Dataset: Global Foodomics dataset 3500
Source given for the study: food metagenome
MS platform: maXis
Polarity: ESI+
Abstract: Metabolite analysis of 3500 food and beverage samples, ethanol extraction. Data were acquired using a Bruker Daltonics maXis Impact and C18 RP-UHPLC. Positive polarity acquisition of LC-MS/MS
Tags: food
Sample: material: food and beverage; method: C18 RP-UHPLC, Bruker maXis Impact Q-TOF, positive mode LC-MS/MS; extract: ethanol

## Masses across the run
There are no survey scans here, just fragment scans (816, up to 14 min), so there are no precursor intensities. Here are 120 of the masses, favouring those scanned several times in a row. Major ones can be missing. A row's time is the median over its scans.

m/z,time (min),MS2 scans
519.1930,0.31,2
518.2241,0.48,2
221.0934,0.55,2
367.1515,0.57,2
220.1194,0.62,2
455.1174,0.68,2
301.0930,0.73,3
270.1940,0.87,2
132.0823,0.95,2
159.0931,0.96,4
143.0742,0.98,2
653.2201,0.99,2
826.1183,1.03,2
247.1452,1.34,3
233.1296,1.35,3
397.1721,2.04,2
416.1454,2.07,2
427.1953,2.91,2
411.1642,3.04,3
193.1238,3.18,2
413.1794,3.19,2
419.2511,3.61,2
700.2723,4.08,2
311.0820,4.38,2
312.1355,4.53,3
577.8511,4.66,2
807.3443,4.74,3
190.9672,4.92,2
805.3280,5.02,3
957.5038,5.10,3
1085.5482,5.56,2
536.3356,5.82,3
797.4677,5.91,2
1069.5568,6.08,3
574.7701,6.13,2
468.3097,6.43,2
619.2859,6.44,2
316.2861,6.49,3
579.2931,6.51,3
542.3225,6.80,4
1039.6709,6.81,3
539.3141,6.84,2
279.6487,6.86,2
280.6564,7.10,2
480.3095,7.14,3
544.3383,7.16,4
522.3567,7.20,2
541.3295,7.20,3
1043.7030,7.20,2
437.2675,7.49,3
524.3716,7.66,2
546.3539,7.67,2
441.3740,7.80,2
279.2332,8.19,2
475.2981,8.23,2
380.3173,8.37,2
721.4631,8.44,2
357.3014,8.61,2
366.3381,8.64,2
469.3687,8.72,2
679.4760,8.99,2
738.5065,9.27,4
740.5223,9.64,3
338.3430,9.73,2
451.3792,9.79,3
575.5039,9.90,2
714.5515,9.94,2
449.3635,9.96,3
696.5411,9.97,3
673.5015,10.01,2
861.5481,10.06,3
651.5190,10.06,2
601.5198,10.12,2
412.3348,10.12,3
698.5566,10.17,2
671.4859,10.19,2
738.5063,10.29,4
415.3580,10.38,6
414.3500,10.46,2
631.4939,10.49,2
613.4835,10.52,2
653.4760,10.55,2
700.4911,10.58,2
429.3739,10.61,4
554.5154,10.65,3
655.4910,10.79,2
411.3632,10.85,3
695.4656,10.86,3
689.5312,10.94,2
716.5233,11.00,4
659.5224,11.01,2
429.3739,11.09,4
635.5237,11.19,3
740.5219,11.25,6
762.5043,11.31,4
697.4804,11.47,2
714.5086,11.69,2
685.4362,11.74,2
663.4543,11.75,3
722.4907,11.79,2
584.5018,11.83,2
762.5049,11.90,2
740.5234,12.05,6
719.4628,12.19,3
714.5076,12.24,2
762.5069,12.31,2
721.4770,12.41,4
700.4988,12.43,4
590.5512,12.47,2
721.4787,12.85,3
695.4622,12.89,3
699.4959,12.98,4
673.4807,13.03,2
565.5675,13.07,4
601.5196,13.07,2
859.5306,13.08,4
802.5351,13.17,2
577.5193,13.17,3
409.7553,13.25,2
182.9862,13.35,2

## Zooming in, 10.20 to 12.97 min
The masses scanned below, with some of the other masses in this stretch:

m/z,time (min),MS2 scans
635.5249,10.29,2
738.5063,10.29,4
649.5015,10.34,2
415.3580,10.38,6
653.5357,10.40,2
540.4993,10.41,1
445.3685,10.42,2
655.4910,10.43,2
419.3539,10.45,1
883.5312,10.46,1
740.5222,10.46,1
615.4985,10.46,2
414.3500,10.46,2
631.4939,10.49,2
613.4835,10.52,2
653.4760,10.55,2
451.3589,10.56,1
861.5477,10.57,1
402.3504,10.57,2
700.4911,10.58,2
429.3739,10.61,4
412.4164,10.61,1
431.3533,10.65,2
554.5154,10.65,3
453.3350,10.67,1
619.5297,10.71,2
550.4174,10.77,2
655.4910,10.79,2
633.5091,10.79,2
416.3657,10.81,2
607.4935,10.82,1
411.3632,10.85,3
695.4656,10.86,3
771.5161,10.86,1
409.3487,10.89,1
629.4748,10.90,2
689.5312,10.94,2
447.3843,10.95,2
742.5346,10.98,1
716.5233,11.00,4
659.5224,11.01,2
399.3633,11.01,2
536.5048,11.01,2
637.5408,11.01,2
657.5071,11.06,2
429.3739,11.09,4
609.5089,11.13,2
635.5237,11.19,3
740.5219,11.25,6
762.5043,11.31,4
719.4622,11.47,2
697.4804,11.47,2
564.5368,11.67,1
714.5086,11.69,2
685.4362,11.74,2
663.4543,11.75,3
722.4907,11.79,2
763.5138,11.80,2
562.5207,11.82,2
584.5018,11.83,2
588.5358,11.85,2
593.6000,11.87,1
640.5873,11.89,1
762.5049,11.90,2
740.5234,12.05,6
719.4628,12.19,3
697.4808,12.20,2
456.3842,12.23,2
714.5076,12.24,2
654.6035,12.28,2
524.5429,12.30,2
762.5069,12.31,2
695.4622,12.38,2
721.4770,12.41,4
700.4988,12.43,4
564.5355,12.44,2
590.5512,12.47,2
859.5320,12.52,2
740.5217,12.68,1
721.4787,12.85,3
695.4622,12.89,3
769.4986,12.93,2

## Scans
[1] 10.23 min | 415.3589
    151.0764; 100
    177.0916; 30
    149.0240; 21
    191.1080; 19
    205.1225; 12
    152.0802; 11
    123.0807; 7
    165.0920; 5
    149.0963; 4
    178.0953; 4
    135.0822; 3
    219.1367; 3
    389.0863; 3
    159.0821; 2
Ion formula probably C28H47O2+. Confidence 0.87. Likely class: Prenol lipids.
Assigned peaks: m/z 123.0807 C8H11O+; m/z 149.0963 C10H13O+; m/z 151.0764 C9H11O2+; m/z 165.0920 C10H13O2+; m/z 177.0916 C11H13O2+; m/z 191.1080 C12H15O2+
Ranked candidates for C28H46O2 [M+H]+: CC(C)=CCCC(C)CCCC(C)CCCC1(C)CCc2cc(O)c(C)c(C)c2O1 (0.28); CC(C)=CCCC(C)CCCC(C)CCCC1(C)CCc2c(C)c(O)cc(C)c2O1 (0.13); something else (0.59)

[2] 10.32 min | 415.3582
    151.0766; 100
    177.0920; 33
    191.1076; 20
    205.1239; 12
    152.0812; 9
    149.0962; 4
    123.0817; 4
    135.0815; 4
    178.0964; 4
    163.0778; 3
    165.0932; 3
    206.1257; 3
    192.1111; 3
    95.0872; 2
Ion formula probably C28H47O2+. Confidence 0.87. Likely class: Prenol lipids.
Assigned peaks: m/z 123.0817 C8H11O+; m/z 135.0815 C9H11O+; m/z 151.0766 C9H11O2+; m/z 177.0920 C11H13O2+; m/z 191.1076 C12H15O2+; m/z 205.1239 C13H17O2+
Ranked candidates for C28H46O2 [M+H]+: CC(C)=CCCC(C)CCCC(C)CCCC1(C)CCc2cc(O)c(C)c(C)c2O1 (0.28); CC(C)=CCCC(C)CCCC(C)CCCC1(C)CCc2c(C)c(O)cc(C)c2O1 (0.13); something else (0.59)

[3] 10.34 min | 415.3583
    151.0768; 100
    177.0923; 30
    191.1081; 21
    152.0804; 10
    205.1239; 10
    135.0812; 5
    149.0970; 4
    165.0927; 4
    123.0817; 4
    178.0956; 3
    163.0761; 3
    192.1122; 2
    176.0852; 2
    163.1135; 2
Ion formula probably C28H47O2+. Confidence 0.87. Likely class: Prenol lipids.
Assigned peaks: m/z 135.0812 C9H11O+; m/z 149.0970 C10H13O+; m/z 151.0768 C9H11O2+; m/z 177.0923 C11H13O2+; m/z 191.1081 C12H15O2+; m/z 205.1239 C13H17O2+
Ranked candidates for C28H46O2 [M+H]+: CC(C)=CCCC(C)CCCC(C)CCCC1(C)CCc2cc(O)c(C)c(C)c2O1 (0.28); CC(C)=CCCC(C)CCCC(C)CCCC1(C)CCc2c(C)c(O)cc(C)c2O1 (0.13); something else (0.59)

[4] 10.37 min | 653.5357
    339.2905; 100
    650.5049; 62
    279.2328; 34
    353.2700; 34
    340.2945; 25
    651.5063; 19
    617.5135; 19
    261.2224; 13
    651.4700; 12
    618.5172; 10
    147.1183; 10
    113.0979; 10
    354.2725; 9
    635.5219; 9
Ion formula probably C39H73O7+. This ion alone may not settle the call. Confidence 0.50.
Assigned peaks: m/z 113.0979 C7H13O+; m/z 147.1183 C11H15+; m/z 261.2224 C18H29O+; m/z 279.2328 C18H31O2+; m/z 339.2905 C21H39O3+; m/z 353.2700 C21H37O4+

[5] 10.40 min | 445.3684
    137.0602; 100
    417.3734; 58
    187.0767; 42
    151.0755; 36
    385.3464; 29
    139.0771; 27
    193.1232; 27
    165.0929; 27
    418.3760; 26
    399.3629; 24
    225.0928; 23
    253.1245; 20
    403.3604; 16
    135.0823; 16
Ion formula probably C29H49O3+. Confidence 0.55.
Assigned peaks: m/z 135.0823 C9H11O+; m/z 137.0602 C8H9O2+; m/z 139.0771 C8H11O2+; m/z 165.0929 C10H13O2+; m/z 187.0767 C12H11O2+; m/z 193.1232 C12H17O2+; m/z 399.3629 C28H47O+ (CH2O2 lost); m/z 403.3604 C27H47O2+ (C2H2O lost); m/z 417.3734 C28H49O2+ (CO lost)

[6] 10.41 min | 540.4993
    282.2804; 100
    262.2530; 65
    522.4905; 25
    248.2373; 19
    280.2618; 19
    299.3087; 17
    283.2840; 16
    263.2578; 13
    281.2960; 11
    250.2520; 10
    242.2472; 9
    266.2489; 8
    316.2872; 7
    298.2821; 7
Ion formula C33H66NO4+; adduct and structure open.

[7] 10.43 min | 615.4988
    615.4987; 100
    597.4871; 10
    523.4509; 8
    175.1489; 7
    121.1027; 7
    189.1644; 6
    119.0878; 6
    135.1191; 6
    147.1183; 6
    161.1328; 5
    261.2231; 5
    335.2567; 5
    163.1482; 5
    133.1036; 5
Fragments with one fitting formula: 147.1183 C11H15+, 121.1027 C9H13+. Formula: undetermined. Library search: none.

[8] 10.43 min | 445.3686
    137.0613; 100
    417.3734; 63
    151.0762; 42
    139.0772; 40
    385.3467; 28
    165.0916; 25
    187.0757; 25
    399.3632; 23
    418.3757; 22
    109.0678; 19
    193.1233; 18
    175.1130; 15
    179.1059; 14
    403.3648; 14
Ion formula probably C29H49O3+. Confidence 0.55.
Assigned peaks: m/z 137.0613 C8H9O2+; m/z 139.0772 C8H11O2+; m/z 151.0762 C9H11O2+; m/z 165.0916 C10H13O2+; m/z 175.1130 C12H15O+; m/z 187.0757 C12H11O2+; m/z 193.1233 C12H17O2+; m/z 399.3632 C28H47O+ (CH2O2 lost)

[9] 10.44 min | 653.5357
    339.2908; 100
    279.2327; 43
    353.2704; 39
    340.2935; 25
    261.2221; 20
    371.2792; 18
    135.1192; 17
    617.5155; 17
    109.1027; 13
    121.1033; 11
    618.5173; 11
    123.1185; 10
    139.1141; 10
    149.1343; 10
Ion formula probably C39H73O7+.
Assigned peaks: m/z 109.1027 C8H13+; m/z 123.1185 C9H15+; m/z 149.1343 C11H17+; m/z 261.2221 C18H29O+; m/z 279.2327 C18H31O2+; m/z 339.2908 C21H39O3+; m/z 353.2704 C21H37O4+; m/z 617.5155 C39H69O5+ (2 H2O lost)

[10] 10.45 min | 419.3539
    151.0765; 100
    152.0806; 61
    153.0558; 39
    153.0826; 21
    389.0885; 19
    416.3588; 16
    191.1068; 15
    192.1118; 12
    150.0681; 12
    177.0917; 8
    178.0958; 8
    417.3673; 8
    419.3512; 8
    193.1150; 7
Ion formula probably C27H47O3+. Confidence 0.54.
Assigned peaks: m/z 150.0681 C9H10O2+•; m/z 151.0765 C9H11O2+; m/z 153.0558 C8H9O3+; m/z 177.0917 C11H13O2+; m/z 419.3512 C27H47O3+ (precursor)

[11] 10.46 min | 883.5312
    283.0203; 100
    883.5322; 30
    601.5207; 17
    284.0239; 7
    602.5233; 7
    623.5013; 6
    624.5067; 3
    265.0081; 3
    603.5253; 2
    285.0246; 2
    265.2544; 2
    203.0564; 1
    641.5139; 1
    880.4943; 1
Ion C45H81NaO13P+, likely [M+Na]+ of C45H81O13P; structure open. Confidence 0.94. Likely class: Glycerophospholipids.
Assigned peaks: m/z 283.0203 C6H13NaO9P+; m/z 883.5322 C45H81NaO13P+ (precursor)

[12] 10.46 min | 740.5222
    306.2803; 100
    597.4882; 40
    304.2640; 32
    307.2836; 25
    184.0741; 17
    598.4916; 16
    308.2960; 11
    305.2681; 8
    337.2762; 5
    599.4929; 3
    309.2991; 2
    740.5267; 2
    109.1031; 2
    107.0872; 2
[M+H]+ of C41H74NO8P: LNAPE 18:2/N-18:2, CCCCCC=CCC=CCCCCCCCC(=O)NCCOP(=O)(O)OCC(O)COC(=O)CCCCCCCC=CCC=CCCCCC, or an isomer much like it. Confidence 0.90. Likely class: Glycerophospholipids.
Assigned peaks: m/z 184.0741 C5H15NO4P+; m/z 306.2803 C20H36NO+; m/z 308.2960 C20H38NO+; m/z 337.2762 C21H37O3+; m/z 597.4882 C32H70O7P+; m/z 740.5267 C41H75NO8P+ (precursor)
Ranked candidates for C41H74NO8P [M+H]+: LNAPE 18:2/N-18:2, CCCCCC=CCC=CCCCCCCCC(=O)NCCOP(=O)(O)OCC(O)COC(=O)CCCCCCCC=CCC=CCCCCC (0.36); something else (0.64)

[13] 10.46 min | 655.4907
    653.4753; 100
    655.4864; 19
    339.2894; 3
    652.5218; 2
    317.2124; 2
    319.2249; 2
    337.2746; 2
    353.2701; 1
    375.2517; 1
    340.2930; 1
Ion formula probably C39H68NaO6+. This scan alone may not settle the call.

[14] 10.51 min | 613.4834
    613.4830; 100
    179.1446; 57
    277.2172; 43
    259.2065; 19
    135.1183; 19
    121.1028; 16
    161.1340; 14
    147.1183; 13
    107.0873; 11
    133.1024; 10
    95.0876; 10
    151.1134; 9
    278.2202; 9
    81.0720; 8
Level 4: C33H60F3N6O+.
Assigned peaks: m/z 151.1134 C10H15O+; m/z 179.1446 C12H19O+; m/z 613.4830 C33H60F3N6O+ (precursor)

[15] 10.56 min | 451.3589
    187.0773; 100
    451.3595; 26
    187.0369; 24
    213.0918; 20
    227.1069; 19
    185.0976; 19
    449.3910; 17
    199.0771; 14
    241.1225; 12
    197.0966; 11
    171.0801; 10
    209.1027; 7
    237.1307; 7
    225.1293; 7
[M+H]+ of C31H46O2; a weak lead is Phylloquinone, CC(=CCC1=C(C)C(=O)c2ccccc2C1=O)CCCC(C)CCCC(C)CCCC(C)C or something close to it. Confidence 0.67. Likely class: Prenol lipids.
Assigned peaks: m/z 185.0976 C13H13O+; m/z 187.0773 C12H11O2+; m/z 197.0966 C14H13O+; m/z 199.0771 C13H11O2+; m/z 213.0918 C14H13O2+; m/z 225.1293 C16H17O+; m/z 237.1307 C17H17O+; m/z 451.3595 C31H47O2+ (precursor)

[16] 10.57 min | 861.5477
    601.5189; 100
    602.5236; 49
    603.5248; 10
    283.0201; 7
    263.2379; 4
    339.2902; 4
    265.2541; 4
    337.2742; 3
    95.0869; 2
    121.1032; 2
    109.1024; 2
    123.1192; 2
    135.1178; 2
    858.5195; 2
Ion C45H82O13P+, likely [M+H]+ of C45H81O13P; structure open. Confidence 0.84.
Assigned peaks: m/z 263.2379 C18H31O+; m/z 265.2541 C18H33O+; m/z 339.2902 C21H39O3+

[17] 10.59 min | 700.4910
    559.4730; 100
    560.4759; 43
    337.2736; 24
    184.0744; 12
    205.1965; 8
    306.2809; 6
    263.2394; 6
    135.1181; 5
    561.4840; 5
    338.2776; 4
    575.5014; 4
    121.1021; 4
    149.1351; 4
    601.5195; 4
Ion formula C38H71NO8P+; adduct and structure open.

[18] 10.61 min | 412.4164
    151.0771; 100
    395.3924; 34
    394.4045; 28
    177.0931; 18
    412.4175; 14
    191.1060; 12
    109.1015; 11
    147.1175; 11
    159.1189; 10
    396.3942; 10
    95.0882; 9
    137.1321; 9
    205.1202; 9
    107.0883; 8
Ion formula C26H54NO2+; adduct and structure open.

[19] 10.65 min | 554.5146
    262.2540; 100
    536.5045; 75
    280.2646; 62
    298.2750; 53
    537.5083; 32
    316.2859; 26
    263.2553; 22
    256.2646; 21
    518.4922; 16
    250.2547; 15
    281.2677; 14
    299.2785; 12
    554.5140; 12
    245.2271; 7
A weak lead: Cer 34:1;O3, C34H67NO4, [M+H]+. Confidence 0.62.
Assigned peaks: m/z 245.2271 C18H29+; m/z 250.2547 C17H32N+; m/z 256.2646 C16H34NO+; m/z 262.2540 C18H32N+; m/z 280.2646 C18H34NO+; m/z 298.2750 C18H36NO2+; m/z 316.2859 C18H38NO3+; m/z 554.5140 C34H68NO4+ (precursor)

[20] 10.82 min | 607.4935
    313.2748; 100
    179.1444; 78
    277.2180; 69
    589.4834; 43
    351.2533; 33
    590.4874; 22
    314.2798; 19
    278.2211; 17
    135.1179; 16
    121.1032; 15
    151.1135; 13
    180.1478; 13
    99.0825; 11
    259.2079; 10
Ion formula probably C37H67O6+.
Assigned peaks: m/z 135.1179 C10H15+; m/z 151.1135 C10H15O+; m/z 179.1444 C12H19O+; m/z 259.2079 C18H27O+; m/z 277.2180 C18H29O2+; m/z 313.2748 C19H37O3+

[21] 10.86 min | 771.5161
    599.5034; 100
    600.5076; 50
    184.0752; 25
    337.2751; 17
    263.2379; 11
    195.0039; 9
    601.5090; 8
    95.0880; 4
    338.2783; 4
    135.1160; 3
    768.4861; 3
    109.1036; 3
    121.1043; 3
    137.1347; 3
Ion C42H76O10P+, likely [M+H]+ of C42H75O10P; structure open. Confidence 0.95. Likely class: Glycerophospholipids.
Assigned peaks: m/z 263.2379 C18H31O+; m/z 337.2751 C21H37O3+

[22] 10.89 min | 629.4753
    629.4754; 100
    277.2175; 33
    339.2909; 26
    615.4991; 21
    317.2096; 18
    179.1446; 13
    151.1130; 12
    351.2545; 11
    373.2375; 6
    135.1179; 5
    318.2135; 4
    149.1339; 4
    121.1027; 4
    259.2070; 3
Fragments with one fitting formula: 149.1339 C11H17+, 135.1179 C10H15+, 121.1027 C9H13+. Formula: undetermined. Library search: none.

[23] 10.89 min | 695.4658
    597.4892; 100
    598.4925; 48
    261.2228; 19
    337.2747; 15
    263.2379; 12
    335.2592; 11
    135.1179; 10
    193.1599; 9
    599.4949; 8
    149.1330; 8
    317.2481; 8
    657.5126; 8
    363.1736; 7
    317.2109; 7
Ion C39H68O8P+, likely [M+H]+ of C39H67O8P; structure open. Confidence 0.93. Likely class: Glycerophospholipids.
Assigned peaks: m/z 135.1179 C10H15+; m/z 149.1330 C11H17+; m/z 193.1599 C13H21O+; m/z 261.2228 C18H29O+; m/z 263.2379 C18H31O+; m/z 317.2481 C21H33O2+; m/z 335.2592 C21H35O3+; m/z 337.2747 C21H37O3+; m/z 363.1736 C20H28O4P+; m/z 597.4892 C39H65O4+ (H3PO4 lost)

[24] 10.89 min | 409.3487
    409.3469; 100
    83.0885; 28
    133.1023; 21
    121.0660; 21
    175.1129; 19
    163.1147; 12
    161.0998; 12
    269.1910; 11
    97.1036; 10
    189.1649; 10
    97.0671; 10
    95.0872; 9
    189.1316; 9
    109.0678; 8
Ion formula probably C29H45O+.

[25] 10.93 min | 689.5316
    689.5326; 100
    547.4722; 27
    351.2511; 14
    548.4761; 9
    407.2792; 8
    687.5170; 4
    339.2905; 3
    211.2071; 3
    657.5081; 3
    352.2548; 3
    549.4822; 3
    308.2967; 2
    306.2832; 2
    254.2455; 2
Neutral losses: CH4O to 657.5081. Formula: undetermined. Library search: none.

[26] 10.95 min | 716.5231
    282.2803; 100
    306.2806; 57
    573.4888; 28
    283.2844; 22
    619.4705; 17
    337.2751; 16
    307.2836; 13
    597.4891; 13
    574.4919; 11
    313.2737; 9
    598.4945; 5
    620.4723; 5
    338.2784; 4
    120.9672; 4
Ion formula probably C39H75NO8P+. Confidence 0.56. Likely class: Glycerophospholipids.
Assigned peaks: m/z 282.2803 C18H36NO+; m/z 306.2806 C20H36NO+; m/z 337.2751 C21H37O3+; m/z 573.4888 C37H65O4+; m/z 597.4891 C32H70O7P+
Ranked candidates for C39H74NO8P [M+H]+: CCCCCC=CCC=CCCCCCCCC(=O)OCC(O)COP(=O)(O)OCCNC(=O)CCCCCCCCCCCCCCC (0.35); LNAPE 16:0/N-18:2, CCCCCC=CCC=CCCCCCCCC(=O)NCCOP(=O)(O)OCC(O)COC(=O)CCCCCCCCCCCCCCC (0.07); something else (0.58)

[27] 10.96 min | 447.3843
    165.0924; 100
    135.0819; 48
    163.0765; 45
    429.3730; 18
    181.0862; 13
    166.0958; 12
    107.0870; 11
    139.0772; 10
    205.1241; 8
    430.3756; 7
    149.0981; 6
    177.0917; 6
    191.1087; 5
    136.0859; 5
Ion formula C29H51O3+; adduct and structure open. Confidence 1.00. Likely class: Prenol lipids.
Assigned peaks: m/z 107.0870 C8H11+; m/z 135.0819 C9H11O+; m/z 139.0772 C8H11O2+; m/z 149.0981 C10H13O+; m/z 163.0765 C10H11O2+; m/z 165.0924 C10H13O2+; m/z 177.0917 C11H13O2+; m/z 181.0862 C10H13O3+; m/z 191.1087 C12H15O2+; m/z 205.1241 C13H17O2+

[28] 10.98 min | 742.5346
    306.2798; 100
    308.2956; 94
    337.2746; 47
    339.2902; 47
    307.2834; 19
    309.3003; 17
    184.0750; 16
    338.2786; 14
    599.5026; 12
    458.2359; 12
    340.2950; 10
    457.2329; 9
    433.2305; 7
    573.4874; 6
Ion C41H77NO8P+, likely [M+H]+ of C41H76NO8P; structure open. Confidence 0.71. Likely class: Glycerophospholipids.
Assigned peaks: m/z 184.0750 C5H15NO4P+; m/z 306.2798 C20H36NO+; m/z 308.2956 C20H38NO+; m/z 337.2746 C21H37O3+; m/z 339.2902 C21H39O3+; m/z 458.2359 C22H37NO7P+

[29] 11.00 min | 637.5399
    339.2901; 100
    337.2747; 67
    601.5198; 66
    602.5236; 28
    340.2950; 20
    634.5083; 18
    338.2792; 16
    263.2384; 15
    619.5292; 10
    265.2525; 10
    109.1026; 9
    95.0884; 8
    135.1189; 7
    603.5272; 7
Neutral losses: 2 H2O to 601.5198. Fragments with one fitting formula: 135.1189 C10H15+, 109.1026 C8H13+. Formula: undetermined. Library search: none.

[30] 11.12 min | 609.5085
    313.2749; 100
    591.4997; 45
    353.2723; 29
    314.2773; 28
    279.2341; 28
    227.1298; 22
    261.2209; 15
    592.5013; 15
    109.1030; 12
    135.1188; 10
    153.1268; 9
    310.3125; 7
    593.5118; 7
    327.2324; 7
Ion formula probably C37H69O6+.
Assigned peaks: m/z 109.1030 C8H13+; m/z 135.1188 C10H15+; m/z 227.1298 C12H19O4+; m/z 279.2341 C18H31O2+; m/z 313.2749 C19H37O3+; m/z 353.2723 C21H37O4+; m/z 591.4997 C37H67O5+ (H2O lost)

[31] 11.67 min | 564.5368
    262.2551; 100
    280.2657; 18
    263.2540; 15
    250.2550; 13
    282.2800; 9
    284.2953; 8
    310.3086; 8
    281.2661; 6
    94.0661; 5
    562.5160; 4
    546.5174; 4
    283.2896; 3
Ion C36H70NO3+, likely [M+H]+ of C36H69NO3; structure open. Confidence 0.93. Likely class: Sphingolipids.
Assigned peaks: m/z 94.0661 C6H8N+; m/z 250.2550 C17H32N+; m/z 262.2551 C18H32N+; m/z 280.2657 C18H34NO+; m/z 282.2800 C18H36NO+; m/z 284.2953 C18H38NO+

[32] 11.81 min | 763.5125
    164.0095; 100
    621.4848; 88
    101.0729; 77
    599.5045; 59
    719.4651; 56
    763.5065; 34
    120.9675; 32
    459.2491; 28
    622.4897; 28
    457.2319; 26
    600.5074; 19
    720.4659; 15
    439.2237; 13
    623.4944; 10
Probably PE 36:4, C41H74NO8P, as [M+Na]+. The selected precursor is its M+1 isotope peak. Confidence 0.75.

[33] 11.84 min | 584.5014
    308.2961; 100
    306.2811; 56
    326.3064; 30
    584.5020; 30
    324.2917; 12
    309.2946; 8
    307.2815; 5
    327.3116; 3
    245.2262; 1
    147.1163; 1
Ion formula probably C36H67NNaO3+. This ion alone may not settle the call. Confidence 0.71.
Assigned peaks: m/z 326.3064 C20H40NO2+; m/z 584.5020 C36H67NNaO3+ (precursor)

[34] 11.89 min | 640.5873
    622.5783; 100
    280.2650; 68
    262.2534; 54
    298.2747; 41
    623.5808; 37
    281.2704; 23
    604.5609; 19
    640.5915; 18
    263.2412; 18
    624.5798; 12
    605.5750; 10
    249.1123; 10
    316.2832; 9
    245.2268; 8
Neutral losses: H2O to 622.5783. Tentative formulas, best first: C39H78NO5+ 0.92. The first would be C39H77NO5 as [M+H]+. If C39H78NO5+: assigned ions: 622.5783 C39H76NO4+, 298.2747 C18H36NO2+, 280.2650 C18H34NO+, 262.2534 C18H32N+, 245.2268 C18H29+. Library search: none.

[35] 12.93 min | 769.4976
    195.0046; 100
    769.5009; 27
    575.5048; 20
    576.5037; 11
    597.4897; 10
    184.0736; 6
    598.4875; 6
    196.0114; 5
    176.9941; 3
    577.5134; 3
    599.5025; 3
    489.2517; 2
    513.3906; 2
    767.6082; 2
Ion formula probably C40H75NaO10P+.
Assigned peaks: m/z 195.0046 C3H9NaO6P+; m/z 769.5009 C40H75NaO10P+ (precursor)

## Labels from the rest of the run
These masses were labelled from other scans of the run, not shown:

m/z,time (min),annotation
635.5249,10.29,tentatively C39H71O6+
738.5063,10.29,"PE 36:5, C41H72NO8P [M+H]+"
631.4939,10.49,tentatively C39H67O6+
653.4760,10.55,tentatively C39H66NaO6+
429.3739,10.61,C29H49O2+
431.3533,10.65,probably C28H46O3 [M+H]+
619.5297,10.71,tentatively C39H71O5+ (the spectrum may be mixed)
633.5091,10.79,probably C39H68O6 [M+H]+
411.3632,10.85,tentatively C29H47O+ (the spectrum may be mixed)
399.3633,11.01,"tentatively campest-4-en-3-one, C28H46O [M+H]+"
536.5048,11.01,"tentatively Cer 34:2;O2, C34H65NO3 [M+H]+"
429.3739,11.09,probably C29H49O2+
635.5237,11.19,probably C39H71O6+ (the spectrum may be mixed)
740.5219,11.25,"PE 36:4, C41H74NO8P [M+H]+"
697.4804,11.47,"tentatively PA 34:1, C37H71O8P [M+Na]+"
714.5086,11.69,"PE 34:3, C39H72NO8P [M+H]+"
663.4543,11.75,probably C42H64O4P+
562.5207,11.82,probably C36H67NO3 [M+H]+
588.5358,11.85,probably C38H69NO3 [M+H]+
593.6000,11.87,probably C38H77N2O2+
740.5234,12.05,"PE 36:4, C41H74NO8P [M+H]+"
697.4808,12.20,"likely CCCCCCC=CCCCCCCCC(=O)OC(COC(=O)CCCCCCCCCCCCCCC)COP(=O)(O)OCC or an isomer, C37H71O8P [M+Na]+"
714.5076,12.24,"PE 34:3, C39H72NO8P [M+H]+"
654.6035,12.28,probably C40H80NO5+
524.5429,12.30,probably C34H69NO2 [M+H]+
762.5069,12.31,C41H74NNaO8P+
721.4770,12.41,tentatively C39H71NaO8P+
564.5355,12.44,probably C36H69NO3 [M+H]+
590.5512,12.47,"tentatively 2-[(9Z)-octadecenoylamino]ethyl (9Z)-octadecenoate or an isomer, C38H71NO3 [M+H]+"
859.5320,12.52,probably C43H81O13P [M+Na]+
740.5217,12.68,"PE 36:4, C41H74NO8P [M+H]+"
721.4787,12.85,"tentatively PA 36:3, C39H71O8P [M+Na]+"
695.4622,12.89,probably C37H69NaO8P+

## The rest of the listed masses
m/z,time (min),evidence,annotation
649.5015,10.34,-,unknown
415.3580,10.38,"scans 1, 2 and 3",tentatively C28H47O2+
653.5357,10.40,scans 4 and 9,tentatively C39H73O7+
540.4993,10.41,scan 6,probably C33H66NO4+
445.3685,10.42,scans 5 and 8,tentatively C29H49O3+
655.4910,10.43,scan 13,tentatively C39H68NaO6+
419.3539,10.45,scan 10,tentatively C27H47O3+
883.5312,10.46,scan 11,probably C45H81O13P [M+Na]+
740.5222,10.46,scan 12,"LNAPE 18:2/N-18:2 or an isomer, C41H74NO8P [M+H]+"
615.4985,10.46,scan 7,unknown
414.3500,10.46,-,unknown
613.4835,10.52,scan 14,C33H60F3N6O+
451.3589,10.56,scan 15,"tentatively Phylloquinone or an isomer, C31H46O2 [M+H]+"
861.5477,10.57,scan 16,probably C45H81O13P [M+H]+
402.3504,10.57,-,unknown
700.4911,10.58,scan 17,probably C38H71NO8P+
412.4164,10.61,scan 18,probably C26H54NO2+
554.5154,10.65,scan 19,"tentatively Cer 34:1;O3, C34H67NO4 [M+H]+"
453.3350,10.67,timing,probably [M+Na]+ of the molecule that gives 431.3533 (C28H46O3)
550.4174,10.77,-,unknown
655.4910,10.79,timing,probably [M+Na]+ of the molecule that gives 633.5091 (C39H68O6)
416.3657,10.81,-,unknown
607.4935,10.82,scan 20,tentatively C37H67O6+
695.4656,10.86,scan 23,probably C39H67O8P [M+H]+
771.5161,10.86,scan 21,probably C42H75O10P [M+H]+
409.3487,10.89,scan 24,tentatively C29H45O+
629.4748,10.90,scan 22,unknown
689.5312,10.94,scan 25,unknown
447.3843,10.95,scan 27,C29H51O3+
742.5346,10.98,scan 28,probably C41H76NO8P [M+H]+
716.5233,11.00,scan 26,tentatively C39H75NO8P+
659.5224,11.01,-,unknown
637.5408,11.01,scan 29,unknown
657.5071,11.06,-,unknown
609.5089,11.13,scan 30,tentatively C37H69O6+
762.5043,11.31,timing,probably [M+Na]+ of the molecule that gives 740.5219 (PE 36:4)
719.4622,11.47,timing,probably [M+2Na-H]+ of the molecule that gives 697.4804 (tentatively PA 34:1)
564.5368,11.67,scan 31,probably C36H69NO3 [M+H]+
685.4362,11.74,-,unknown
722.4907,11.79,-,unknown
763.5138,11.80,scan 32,perhaps an isotope peak of C41H74NNaO8P+
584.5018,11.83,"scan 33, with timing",probably [M+Na]+ of the molecule that gives 562.5207 (C36H67NO3)
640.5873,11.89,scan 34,unknown
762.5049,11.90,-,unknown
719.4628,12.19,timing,probably [M+2Na-H]+ of the molecule that gives 697.4808 (C37H71O8P)
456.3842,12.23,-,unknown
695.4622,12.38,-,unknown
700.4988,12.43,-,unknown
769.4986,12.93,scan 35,tentatively C40H75NaO10P+

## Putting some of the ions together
- At 10.65 min, 2 masses probably come from one molecule, C28H46O3: 431.3533 [M+H]+ and 453.3350 [M+Na]+.
- At 10.79 min, 2 masses probably come from one molecule, C39H68O6: 633.5091 [M+H]+ and 655.4910 [M+Na]+.
- At 11.25 min, 2 masses probably come from one molecule, PE 36:4 (C41H74NO8P): 740.5219 [M+H]+ and 762.5043 [M+Na]+.
- At 11.47 min, 2 masses probably come from one molecule, tentatively PA 34:1 (C37H71O8P): 697.4804 [M+Na]+ and 719.4622 [M+2Na-H]+.
- At 11.82 min, 2 masses probably come from one molecule, C36H67NO3: 562.5207 [M+H]+ and 584.5018 [M+Na]+.
- At 12.20 min, 2 masses probably come from one molecule, likely CCCCCCC=CCCCCCCCC(=O)OC(COC(=O)CCCCCCCCCCCCCCC)COP(=O)(O)OCC or an isomer (C37H71O8P): 697.4808 [M+Na]+ and 719.4628 [M+2Na-H]+.